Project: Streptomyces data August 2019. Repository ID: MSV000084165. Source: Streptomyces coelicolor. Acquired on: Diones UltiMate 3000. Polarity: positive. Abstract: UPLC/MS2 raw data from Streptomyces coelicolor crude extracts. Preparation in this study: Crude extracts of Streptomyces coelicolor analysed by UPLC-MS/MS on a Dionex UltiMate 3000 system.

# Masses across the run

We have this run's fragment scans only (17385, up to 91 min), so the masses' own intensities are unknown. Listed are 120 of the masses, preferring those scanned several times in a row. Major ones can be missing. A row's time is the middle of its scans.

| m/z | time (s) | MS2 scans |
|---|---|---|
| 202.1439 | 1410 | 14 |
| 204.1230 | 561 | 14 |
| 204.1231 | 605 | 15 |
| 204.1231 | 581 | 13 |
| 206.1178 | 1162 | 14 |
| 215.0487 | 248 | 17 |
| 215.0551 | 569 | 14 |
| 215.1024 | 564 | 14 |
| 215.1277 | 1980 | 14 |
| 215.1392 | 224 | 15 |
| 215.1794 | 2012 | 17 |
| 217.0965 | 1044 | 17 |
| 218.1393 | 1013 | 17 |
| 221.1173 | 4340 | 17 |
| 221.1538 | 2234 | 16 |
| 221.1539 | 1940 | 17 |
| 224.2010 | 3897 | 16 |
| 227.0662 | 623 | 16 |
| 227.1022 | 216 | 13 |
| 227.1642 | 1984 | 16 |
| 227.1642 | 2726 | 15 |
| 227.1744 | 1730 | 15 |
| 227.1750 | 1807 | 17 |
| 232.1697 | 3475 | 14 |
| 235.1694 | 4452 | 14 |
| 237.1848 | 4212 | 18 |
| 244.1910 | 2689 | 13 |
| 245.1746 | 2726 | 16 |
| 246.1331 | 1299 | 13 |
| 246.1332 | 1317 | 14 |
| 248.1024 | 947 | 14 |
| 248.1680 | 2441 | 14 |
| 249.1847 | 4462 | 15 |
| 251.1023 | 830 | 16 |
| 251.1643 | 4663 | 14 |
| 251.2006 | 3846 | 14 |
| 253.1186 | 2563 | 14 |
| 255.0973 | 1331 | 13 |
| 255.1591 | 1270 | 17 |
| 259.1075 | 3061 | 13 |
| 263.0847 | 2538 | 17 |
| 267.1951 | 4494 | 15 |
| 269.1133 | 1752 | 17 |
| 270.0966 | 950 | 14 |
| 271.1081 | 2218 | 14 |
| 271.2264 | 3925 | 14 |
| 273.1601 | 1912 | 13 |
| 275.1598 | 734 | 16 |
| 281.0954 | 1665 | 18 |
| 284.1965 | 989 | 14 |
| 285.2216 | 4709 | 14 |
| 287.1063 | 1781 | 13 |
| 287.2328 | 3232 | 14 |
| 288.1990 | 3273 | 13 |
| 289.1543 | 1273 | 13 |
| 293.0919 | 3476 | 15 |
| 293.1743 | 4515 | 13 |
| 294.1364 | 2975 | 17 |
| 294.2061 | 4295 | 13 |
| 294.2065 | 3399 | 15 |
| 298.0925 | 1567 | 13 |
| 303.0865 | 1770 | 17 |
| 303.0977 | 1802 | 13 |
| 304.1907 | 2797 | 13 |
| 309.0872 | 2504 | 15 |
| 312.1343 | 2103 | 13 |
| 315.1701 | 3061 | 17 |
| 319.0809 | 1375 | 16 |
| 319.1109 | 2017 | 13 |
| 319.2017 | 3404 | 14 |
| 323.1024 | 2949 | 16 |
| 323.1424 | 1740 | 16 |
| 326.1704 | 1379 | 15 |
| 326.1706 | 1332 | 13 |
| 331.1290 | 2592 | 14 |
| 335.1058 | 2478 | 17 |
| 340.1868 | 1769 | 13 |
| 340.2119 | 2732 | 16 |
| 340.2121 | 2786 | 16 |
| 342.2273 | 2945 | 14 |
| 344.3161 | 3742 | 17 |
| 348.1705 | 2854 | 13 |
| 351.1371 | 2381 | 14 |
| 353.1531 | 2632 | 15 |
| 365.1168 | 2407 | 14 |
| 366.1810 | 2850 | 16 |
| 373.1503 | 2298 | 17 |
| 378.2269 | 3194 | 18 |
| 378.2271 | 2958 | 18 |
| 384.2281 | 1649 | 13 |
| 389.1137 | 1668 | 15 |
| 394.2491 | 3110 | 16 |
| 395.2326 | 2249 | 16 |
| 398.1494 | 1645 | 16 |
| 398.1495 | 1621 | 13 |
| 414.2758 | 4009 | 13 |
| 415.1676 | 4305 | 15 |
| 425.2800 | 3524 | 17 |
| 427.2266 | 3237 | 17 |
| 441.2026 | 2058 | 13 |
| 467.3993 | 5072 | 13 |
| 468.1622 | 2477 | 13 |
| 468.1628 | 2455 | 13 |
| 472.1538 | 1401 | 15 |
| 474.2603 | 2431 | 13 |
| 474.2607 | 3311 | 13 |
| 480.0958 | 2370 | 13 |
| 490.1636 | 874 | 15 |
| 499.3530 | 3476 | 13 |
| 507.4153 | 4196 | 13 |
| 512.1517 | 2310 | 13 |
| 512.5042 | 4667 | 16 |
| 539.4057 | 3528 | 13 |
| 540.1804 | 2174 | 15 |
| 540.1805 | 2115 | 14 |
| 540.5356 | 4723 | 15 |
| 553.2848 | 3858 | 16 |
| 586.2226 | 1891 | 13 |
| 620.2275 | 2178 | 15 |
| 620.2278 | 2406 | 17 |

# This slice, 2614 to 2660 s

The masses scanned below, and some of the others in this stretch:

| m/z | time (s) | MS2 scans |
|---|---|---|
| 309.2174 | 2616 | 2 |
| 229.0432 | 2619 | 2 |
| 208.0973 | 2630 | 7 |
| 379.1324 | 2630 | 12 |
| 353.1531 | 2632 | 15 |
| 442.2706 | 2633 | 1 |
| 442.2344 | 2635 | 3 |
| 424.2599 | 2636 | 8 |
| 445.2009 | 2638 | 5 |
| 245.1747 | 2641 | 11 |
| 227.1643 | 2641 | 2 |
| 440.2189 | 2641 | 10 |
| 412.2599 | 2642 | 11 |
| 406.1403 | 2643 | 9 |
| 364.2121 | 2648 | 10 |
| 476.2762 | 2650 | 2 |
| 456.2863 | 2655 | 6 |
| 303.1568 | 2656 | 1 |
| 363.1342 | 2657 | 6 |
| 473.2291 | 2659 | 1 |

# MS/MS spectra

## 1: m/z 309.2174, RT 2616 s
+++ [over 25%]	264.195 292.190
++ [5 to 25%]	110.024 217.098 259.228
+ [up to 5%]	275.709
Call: Ion formula probably C17H29N2O3+. Confidence 0.57.
Peak formulas, by exact mass:
110.024: C5H4NO2+
264.195: C16H26NO2+ (CH3NO lost)
292.190: C17H26NO3+ (NH3 lost)

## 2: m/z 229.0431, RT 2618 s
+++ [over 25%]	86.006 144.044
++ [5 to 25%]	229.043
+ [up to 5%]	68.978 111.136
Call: Likely formula C12H8N2OS ([M+H]+, ion C12H9N2OS+). Confidence 0.90.
Ranked candidates for C12H8N2OS [M+H]+:
Indothiazinone, O=C(c1nccs1)c1c[nH]c2ccccc12 (0.44)
2-(1-benzofuran-3-yl)-1H-pyrimidine-6-thione, S=c1ccnc(-c2coc3ccccc23)[nH]1 (0.17)
2-(1-benzofuran-2-yl)-1H-pyrimidine-6-thione, S=c1ccnc(-c2cc3ccccc3o2)[nH]1 (0.07)
other (0.32)
Peak formulas, by exact mass:
86.006: C3H4NS+
144.044: C9H6NO+ (C3H3NS lost)
229.043: C12H9N2OS+ precursor

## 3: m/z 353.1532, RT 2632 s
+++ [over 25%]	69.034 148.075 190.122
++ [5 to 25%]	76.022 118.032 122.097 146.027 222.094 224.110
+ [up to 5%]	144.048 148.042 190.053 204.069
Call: Small ions: 122.097 C8H12N+, 69.034 C4H5O+. Formula candidates: C17H25N2O4S+ 0.22. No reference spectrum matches.

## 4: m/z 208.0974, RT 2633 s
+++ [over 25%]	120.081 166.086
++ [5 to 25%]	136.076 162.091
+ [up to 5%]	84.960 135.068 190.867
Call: [M+H]+ of C11H13NO3; best candidate, uncertain: N-acetylphenylalanine, CC(=O)NC(Cc1ccccc1)C(=O)O. Confidence 0.61. Likely class: Carboxylic acids and derivatives.
Ranked candidates for C11H13NO3 [M+H]+:
N-acetylphenylalanine, CC(=O)NC(Cc1ccccc1)C(=O)O (0.61)
other (0.39)
Peak formulas, by exact mass:
120.081: C8H10N+ (C3H4O3 lost)
136.076: C8H10NO+ (C3H4O2 lost)
162.091: C10H12NO+ (CH2O2 lost)
166.086: C9H12NO2+ (C2H2O lost)

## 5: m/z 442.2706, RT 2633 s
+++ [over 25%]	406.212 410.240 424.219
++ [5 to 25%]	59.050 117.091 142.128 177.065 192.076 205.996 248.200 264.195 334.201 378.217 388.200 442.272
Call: Ion formula probably C25H36N3O4+. This scan alone may not settle the call. Much of the strong signal is not assigned to this ion.

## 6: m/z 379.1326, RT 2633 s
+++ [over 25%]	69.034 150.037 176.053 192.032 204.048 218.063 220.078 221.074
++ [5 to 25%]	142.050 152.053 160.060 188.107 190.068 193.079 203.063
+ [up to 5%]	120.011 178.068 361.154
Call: Ion formula probably C18H23N2O5S+. Confidence 0.64.
Peak formulas, by exact mass:
69.034: C4H5O+
120.011: C3H6NO2S+
142.050: C6H8NO3+
150.037: C8H8NS+
152.053: C8H10NS+
160.060: C6H10NO4+
176.053: C10H10NS+
178.068: C10H12NS+
188.107: C12H14NO+
190.068: C11H12NS+
192.032: C6H10NO4S+
193.079: C10H13N2S+
203.063: C11H11N2S+
204.048: C11H10NOS+
218.063: C12H12NOS+
220.078: C12H14NOS+
221.074: C11H13N2OS+

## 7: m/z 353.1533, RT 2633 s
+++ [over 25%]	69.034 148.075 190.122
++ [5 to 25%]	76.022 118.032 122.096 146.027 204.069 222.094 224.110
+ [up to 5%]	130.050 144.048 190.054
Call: Small ions: 122.096 C8H12N+, 69.034 C4H5O+. Formula candidates: C17H25N2O4S+ 0.19. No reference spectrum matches.

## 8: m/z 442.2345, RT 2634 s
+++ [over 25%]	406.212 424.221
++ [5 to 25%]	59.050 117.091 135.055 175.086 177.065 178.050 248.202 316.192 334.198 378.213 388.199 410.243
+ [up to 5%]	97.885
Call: Precursor loses H2O to 424.221, 2 H2O to 406.212. Formula candidates: C24H32N3O5+ 0.88. The first would be C24H31N3O5 as [M+H]+. Under C24H32N3O5+: assigned ions: 424.221 C24H30N3O4+, 406.212 C24H28N3O3+, 316.192 C19H26NO3+, 248.202 C16H26NO+, 178.050 C9H8NO3+, 177.065 C9H9N2O2+, 175.086 C10H11N2O+, 135.055 C7H7N2O+, 117.091 C6H13O2+, 59.050 C3H7O+. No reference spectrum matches.

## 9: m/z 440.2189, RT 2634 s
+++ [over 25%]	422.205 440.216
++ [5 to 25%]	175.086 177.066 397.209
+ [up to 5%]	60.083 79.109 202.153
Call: Ion formula probably C24H30N3O5+. Confidence 0.69.
Peak formulas, by exact mass:
175.086: C10H11N2O+
177.066: C9H9N2O2+
397.209: C23H29N2O4+ (HNCO lost)
422.205: C24H28N3O4+ (H2O lost)
440.216: C24H30N3O5+ precursor

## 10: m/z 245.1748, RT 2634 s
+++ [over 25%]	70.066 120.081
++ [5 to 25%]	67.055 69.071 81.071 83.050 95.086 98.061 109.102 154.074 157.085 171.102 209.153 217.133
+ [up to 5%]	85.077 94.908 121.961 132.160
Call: Precursor loses 2 H2O to 209.153. Small ions: 120.081 C8H10N+, 109.102 C8H13+, 95.086 C7H11+, 83.050 C5H7O+, 81.071 C6H9+, 70.066 C4H8N+, 69.071 C5H9+, 67.055 C5H7+. No formula scored well. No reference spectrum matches.

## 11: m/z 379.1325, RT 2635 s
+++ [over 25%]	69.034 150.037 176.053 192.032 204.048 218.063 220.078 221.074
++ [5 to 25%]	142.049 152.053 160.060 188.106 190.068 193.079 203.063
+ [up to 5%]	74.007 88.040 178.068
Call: Ion formula probably C18H23N2O5S+. Confidence 0.64.
Peak formulas, by exact mass:
69.034: C4H5O+
142.049: C6H8NO3+
150.037: C8H8NS+
152.053: C8H10NS+
160.060: C6H10NO4+
176.053: C10H10NS+
178.068: C10H12NS+
188.106: C12H14NO+
190.068: C11H12NS+
192.032: C6H10NO4S+
193.079: C10H13N2S+
203.063: C11H11N2S+
204.048: C11H10NOS+
218.063: C12H12NOS+
220.078: C12H14NOS+
221.074: C11H13N2OS+

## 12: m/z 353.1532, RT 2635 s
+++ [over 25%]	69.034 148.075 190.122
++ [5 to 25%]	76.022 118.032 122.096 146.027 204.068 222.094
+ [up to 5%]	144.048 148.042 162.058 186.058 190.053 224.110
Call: Small ions: 122.096 C8H12N+, 69.034 C4H5O+. Formula candidates: C17H25N2O4S+ 0.12. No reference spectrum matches.

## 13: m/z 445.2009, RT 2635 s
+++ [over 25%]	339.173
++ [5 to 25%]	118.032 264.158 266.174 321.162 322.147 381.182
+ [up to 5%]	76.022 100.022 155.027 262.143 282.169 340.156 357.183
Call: Ion formula probably C20H33N2O7S+. Confidence 0.53.
Peak formulas, by exact mass:
118.032: C4H8NOS+
264.158: C15H22NO3+
266.174: C15H24NO3+
322.147: C17H24NO3S+
381.182: C19H29N2O4S+ (CH2O2 + H2O lost)

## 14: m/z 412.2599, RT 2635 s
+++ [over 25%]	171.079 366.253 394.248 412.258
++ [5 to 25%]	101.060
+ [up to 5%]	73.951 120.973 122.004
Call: Precursor loses H2O to 394.248, CH2O2 to 366.253. Formula candidates: C23H39ClNO3+ 0.12. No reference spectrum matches.

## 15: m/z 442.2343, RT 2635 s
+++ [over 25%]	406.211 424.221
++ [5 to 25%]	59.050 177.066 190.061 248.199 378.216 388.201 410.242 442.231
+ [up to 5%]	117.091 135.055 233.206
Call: Precursor loses H2O to 424.221, 2 H2O to 406.211, 3 H2O to 388.201. Formula candidates: C24H32N3O5+ 0.90. The first would be C24H31N3O5 as [M+H]+. Under C24H32N3O5+: assigned ions: 424.221 C24H30N3O4+, 406.211 C24H28N3O3+, 388.201 C24H26N3O2+, 378.216 C23H28N3O2+, 248.199 C16H26NO+, 190.061 C9H8N3O2+, 177.066 C9H9N2O2+, 135.055 C7H7N2O+, 117.091 C6H13O2+, 59.050 C3H7O+. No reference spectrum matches.

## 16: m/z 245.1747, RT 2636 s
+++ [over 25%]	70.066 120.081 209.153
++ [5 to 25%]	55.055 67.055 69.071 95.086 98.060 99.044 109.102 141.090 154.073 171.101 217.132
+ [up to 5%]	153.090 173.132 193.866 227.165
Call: Precursor loses 2 H2O to 209.153. Small ions: 120.081 C8H10N+, 109.102 C8H13+, 95.086 C7H11+, 70.066 C4H8N+, 69.071 C5H9+, 67.055 C5H7+, 55.055 C4H7+. No formula scored well. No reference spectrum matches.

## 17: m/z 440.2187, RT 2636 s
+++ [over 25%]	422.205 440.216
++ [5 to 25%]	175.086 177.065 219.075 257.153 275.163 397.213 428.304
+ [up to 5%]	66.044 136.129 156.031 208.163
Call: Ion formula probably C24H30N3O5+. Confidence 0.69.
Peak formulas, by exact mass:
175.086: C10H11N2O+
177.065: C9H9N2O2+
219.075: C11H11N2O3+
257.153: C17H21O2+
275.163: C17H23O3+
397.213: C23H29N2O4+ (HNCO lost)
422.205: C24H28N3O4+ (H2O lost)
440.216: C24H30N3O5+ precursor

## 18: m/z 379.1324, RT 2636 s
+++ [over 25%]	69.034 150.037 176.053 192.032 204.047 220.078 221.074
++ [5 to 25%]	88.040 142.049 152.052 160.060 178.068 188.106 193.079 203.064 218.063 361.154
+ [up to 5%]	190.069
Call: Ion formula probably C18H23N2O5S+. Confidence 0.64.
Peak formulas, by exact mass:
69.034: C4H5O+
88.040: C3H6NO2+
142.049: C6H8NO3+
150.037: C8H8NS+
152.052: C8H10NS+
160.060: C6H10NO4+
176.053: C10H10NS+
178.068: C10H12NS+
188.106: C12H14NO+
192.032: C6H10NO4S+
193.079: C10H13N2S+
203.064: C11H11N2S+
204.047: C11H10NOS+
218.063: C12H12NOS+
220.078: C12H14NOS+
221.074: C11H13N2OS+

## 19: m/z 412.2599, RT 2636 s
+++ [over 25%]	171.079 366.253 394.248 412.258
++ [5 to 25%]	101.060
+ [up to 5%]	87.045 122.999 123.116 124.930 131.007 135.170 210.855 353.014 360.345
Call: Formula only (level 4): C24H33N3O3, [M+H]+.
Peak formulas, by exact mass:
101.060: C5H9O2+
366.253: C23H32N3O+ (CH2O2 lost)
394.248: C24H32N3O2+ (H2O lost)
412.258: C24H34N3O3+ precursor

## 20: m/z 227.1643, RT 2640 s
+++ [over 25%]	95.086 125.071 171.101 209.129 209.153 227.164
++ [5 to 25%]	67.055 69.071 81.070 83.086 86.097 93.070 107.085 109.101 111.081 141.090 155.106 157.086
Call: Precursor loses H2O to 209.153, C4H8 to 171.101. Small ions: 109.101 C8H13+, 107.085 C8H11+, 95.086 C7H11+, 93.070 C7H9+, 83.086 C6H11+, 81.070 C6H9+, 69.071 C5H9+, 67.055 C5H7+. No formula scored well. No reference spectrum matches.

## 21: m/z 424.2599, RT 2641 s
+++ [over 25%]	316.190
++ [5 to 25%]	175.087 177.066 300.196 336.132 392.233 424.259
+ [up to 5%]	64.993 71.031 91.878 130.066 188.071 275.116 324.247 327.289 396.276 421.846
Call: Ion formula C25H34N3O3+; adduct and structure open. Confidence 1.00.
Peak formulas, by exact mass:
175.087: C10H11N2O+
177.066: C9H9N2O2+
188.071: C11H10NO2+
300.196: C19H26NO2+
316.190: C19H26NO3+
392.233: C24H30N3O2+ (CH4O lost)
424.259: C25H34N3O3+ precursor

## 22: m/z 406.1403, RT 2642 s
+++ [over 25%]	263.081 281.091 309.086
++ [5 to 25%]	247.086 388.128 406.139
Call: Likely formula C22H19N3O5 ([M+H]+, ion C22H20N3O5+). Confidence 0.96.
Ranked candidates for C22H19N3O5 [M+H]+:
O=C(O)C1CCCN1C(=O)c1cc2c([nH]c3ccccc32)c(-c2ccc(CO)o2)n1 (in silico) (0.21)
other (0.79)
Peak formulas, by exact mass:
247.086: C16H11N2O+
263.081: C16H11N2O2+
281.091: C16H13N2O3+
309.086: C17H13N2O4+ (C5H7NO lost)
388.128: C22H18N3O4+ (H2O lost)
406.139: C22H20N3O5+ precursor

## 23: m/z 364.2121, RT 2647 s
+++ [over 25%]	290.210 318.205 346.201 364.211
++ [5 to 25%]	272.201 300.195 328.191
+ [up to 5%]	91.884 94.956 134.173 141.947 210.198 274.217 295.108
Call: Likely formula C20H29NO5 ([M+H]+, ion C20H30NO5+). Confidence 0.90.
Ranked candidates for C20H29NO5 [M+H]+:
CCCCCCCCCCCC1=C(O)C(=O)C2=C(NC(C(=O)O)C2)C1=O (in silico) (0.16)
other (0.84)
Peak formulas, by exact mass:
272.201: C18H26NO+ (C2H4O4 lost)
274.217: C18H28NO+ (C2H2O4 lost)
290.210: C18H28NO2+ (C2H2O3 lost)
300.195: C19H26NO2+ (CH2O2 + H2O lost)
318.205: C19H28NO3+ (CH2O2 lost)
328.191: C20H26NO3+ (2 H2O lost)
346.201: C20H28NO4+ (H2O lost)
364.211: C20H30NO5+ precursor

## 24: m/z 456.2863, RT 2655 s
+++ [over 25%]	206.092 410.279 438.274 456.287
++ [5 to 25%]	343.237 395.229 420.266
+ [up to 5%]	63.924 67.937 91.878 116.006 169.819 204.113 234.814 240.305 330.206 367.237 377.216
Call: Precursor loses H2O to 438.274, 2 H2O to 420.266, CH2O2 to 410.279. Formula candidates: C26H38N3O4+ 0.84. The first would be C26H37N3O4 as [M+H]+. Under C26H38N3O4+: assigned ions: 438.274 C26H36N3O3+, 420.266 C26H34N3O2+, 410.279 C25H36N3O2+, 395.229 C24H31N2O3+, 343.237 C21H31N2O2+, 206.092 C10H12N3O2+. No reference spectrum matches.

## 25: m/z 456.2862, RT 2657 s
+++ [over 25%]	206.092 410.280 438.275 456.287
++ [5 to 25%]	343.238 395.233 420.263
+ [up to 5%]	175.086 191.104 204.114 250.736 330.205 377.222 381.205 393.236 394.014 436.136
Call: Precursor loses H2O to 438.275, 2 H2O to 420.263, CH2O2 to 410.280. Formula candidates: C26H38N3O4+ 0.84. The first would be C26H37N3O4 as [M+H]+. Under C26H38N3O4+: assigned product ions: 438.275 C26H36N3O3+, 420.263 C26H34N3O2+, 410.280 C25H36N3O2+, 395.233 C24H31N2O3+, 377.222 C24H29N2O2+, 343.238 C21H31N2O2+, 206.092 C10H12N3O2+. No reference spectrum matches.

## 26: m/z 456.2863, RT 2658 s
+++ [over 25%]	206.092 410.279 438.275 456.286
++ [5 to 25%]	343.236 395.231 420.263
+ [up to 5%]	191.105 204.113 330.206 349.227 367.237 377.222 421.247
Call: Precursor loses H2O to 438.275, 2 H2O to 420.263, CH2O2 to 410.279. Formula candidates: C26H38N3O4+ 0.83. The first would be C26H37N3O4 as [M+H]+. Under C26H38N3O4+: peaks explained: 438.275 C26H36N3O3+, 420.263 C26H34N3O2+, 410.279 C25H36N3O2+, 395.231 C24H31N2O3+, 343.236 C21H31N2O2+, 206.092 C10H12N3O2+. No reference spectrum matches.

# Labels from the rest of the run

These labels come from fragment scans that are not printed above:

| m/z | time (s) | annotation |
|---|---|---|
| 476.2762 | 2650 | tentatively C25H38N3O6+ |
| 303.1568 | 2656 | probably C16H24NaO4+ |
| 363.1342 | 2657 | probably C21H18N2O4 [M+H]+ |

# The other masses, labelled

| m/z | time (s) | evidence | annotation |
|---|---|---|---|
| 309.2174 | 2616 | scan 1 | tentatively C17H29N2O3+ |
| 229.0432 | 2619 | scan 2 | probably C12H8N2OS [M+H]+ |
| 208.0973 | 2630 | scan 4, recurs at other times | tentatively N-acetylphenylalanine, C11H13NO3 [M+H]+ (perhaps background, or a peak's tail) |
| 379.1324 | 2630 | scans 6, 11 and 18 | tentatively C18H23N2O5S+ |
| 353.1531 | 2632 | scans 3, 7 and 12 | unknown |
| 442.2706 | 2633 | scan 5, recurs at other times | tentatively C25H36N3O4+ (the spectrum may be mixed) (perhaps background, or a peak's tail) |
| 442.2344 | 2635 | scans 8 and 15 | unknown |
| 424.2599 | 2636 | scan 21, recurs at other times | C25H34N3O3+ (perhaps background, or a peak's tail) |
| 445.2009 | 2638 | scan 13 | tentatively C20H33N2O7S+ |
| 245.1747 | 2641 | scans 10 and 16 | unknown |
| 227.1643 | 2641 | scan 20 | unknown |
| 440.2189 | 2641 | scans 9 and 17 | tentatively C24H30N3O5+ |
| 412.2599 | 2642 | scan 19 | probably C24H33N3O3 [M+H]+ |
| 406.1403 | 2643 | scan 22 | probably C22H19N3O5 [M+H]+ |
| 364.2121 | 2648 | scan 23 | probably C20H29NO5 [M+H]+ |
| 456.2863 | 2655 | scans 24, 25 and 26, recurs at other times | unknown (perhaps background, or a peak's tail) |
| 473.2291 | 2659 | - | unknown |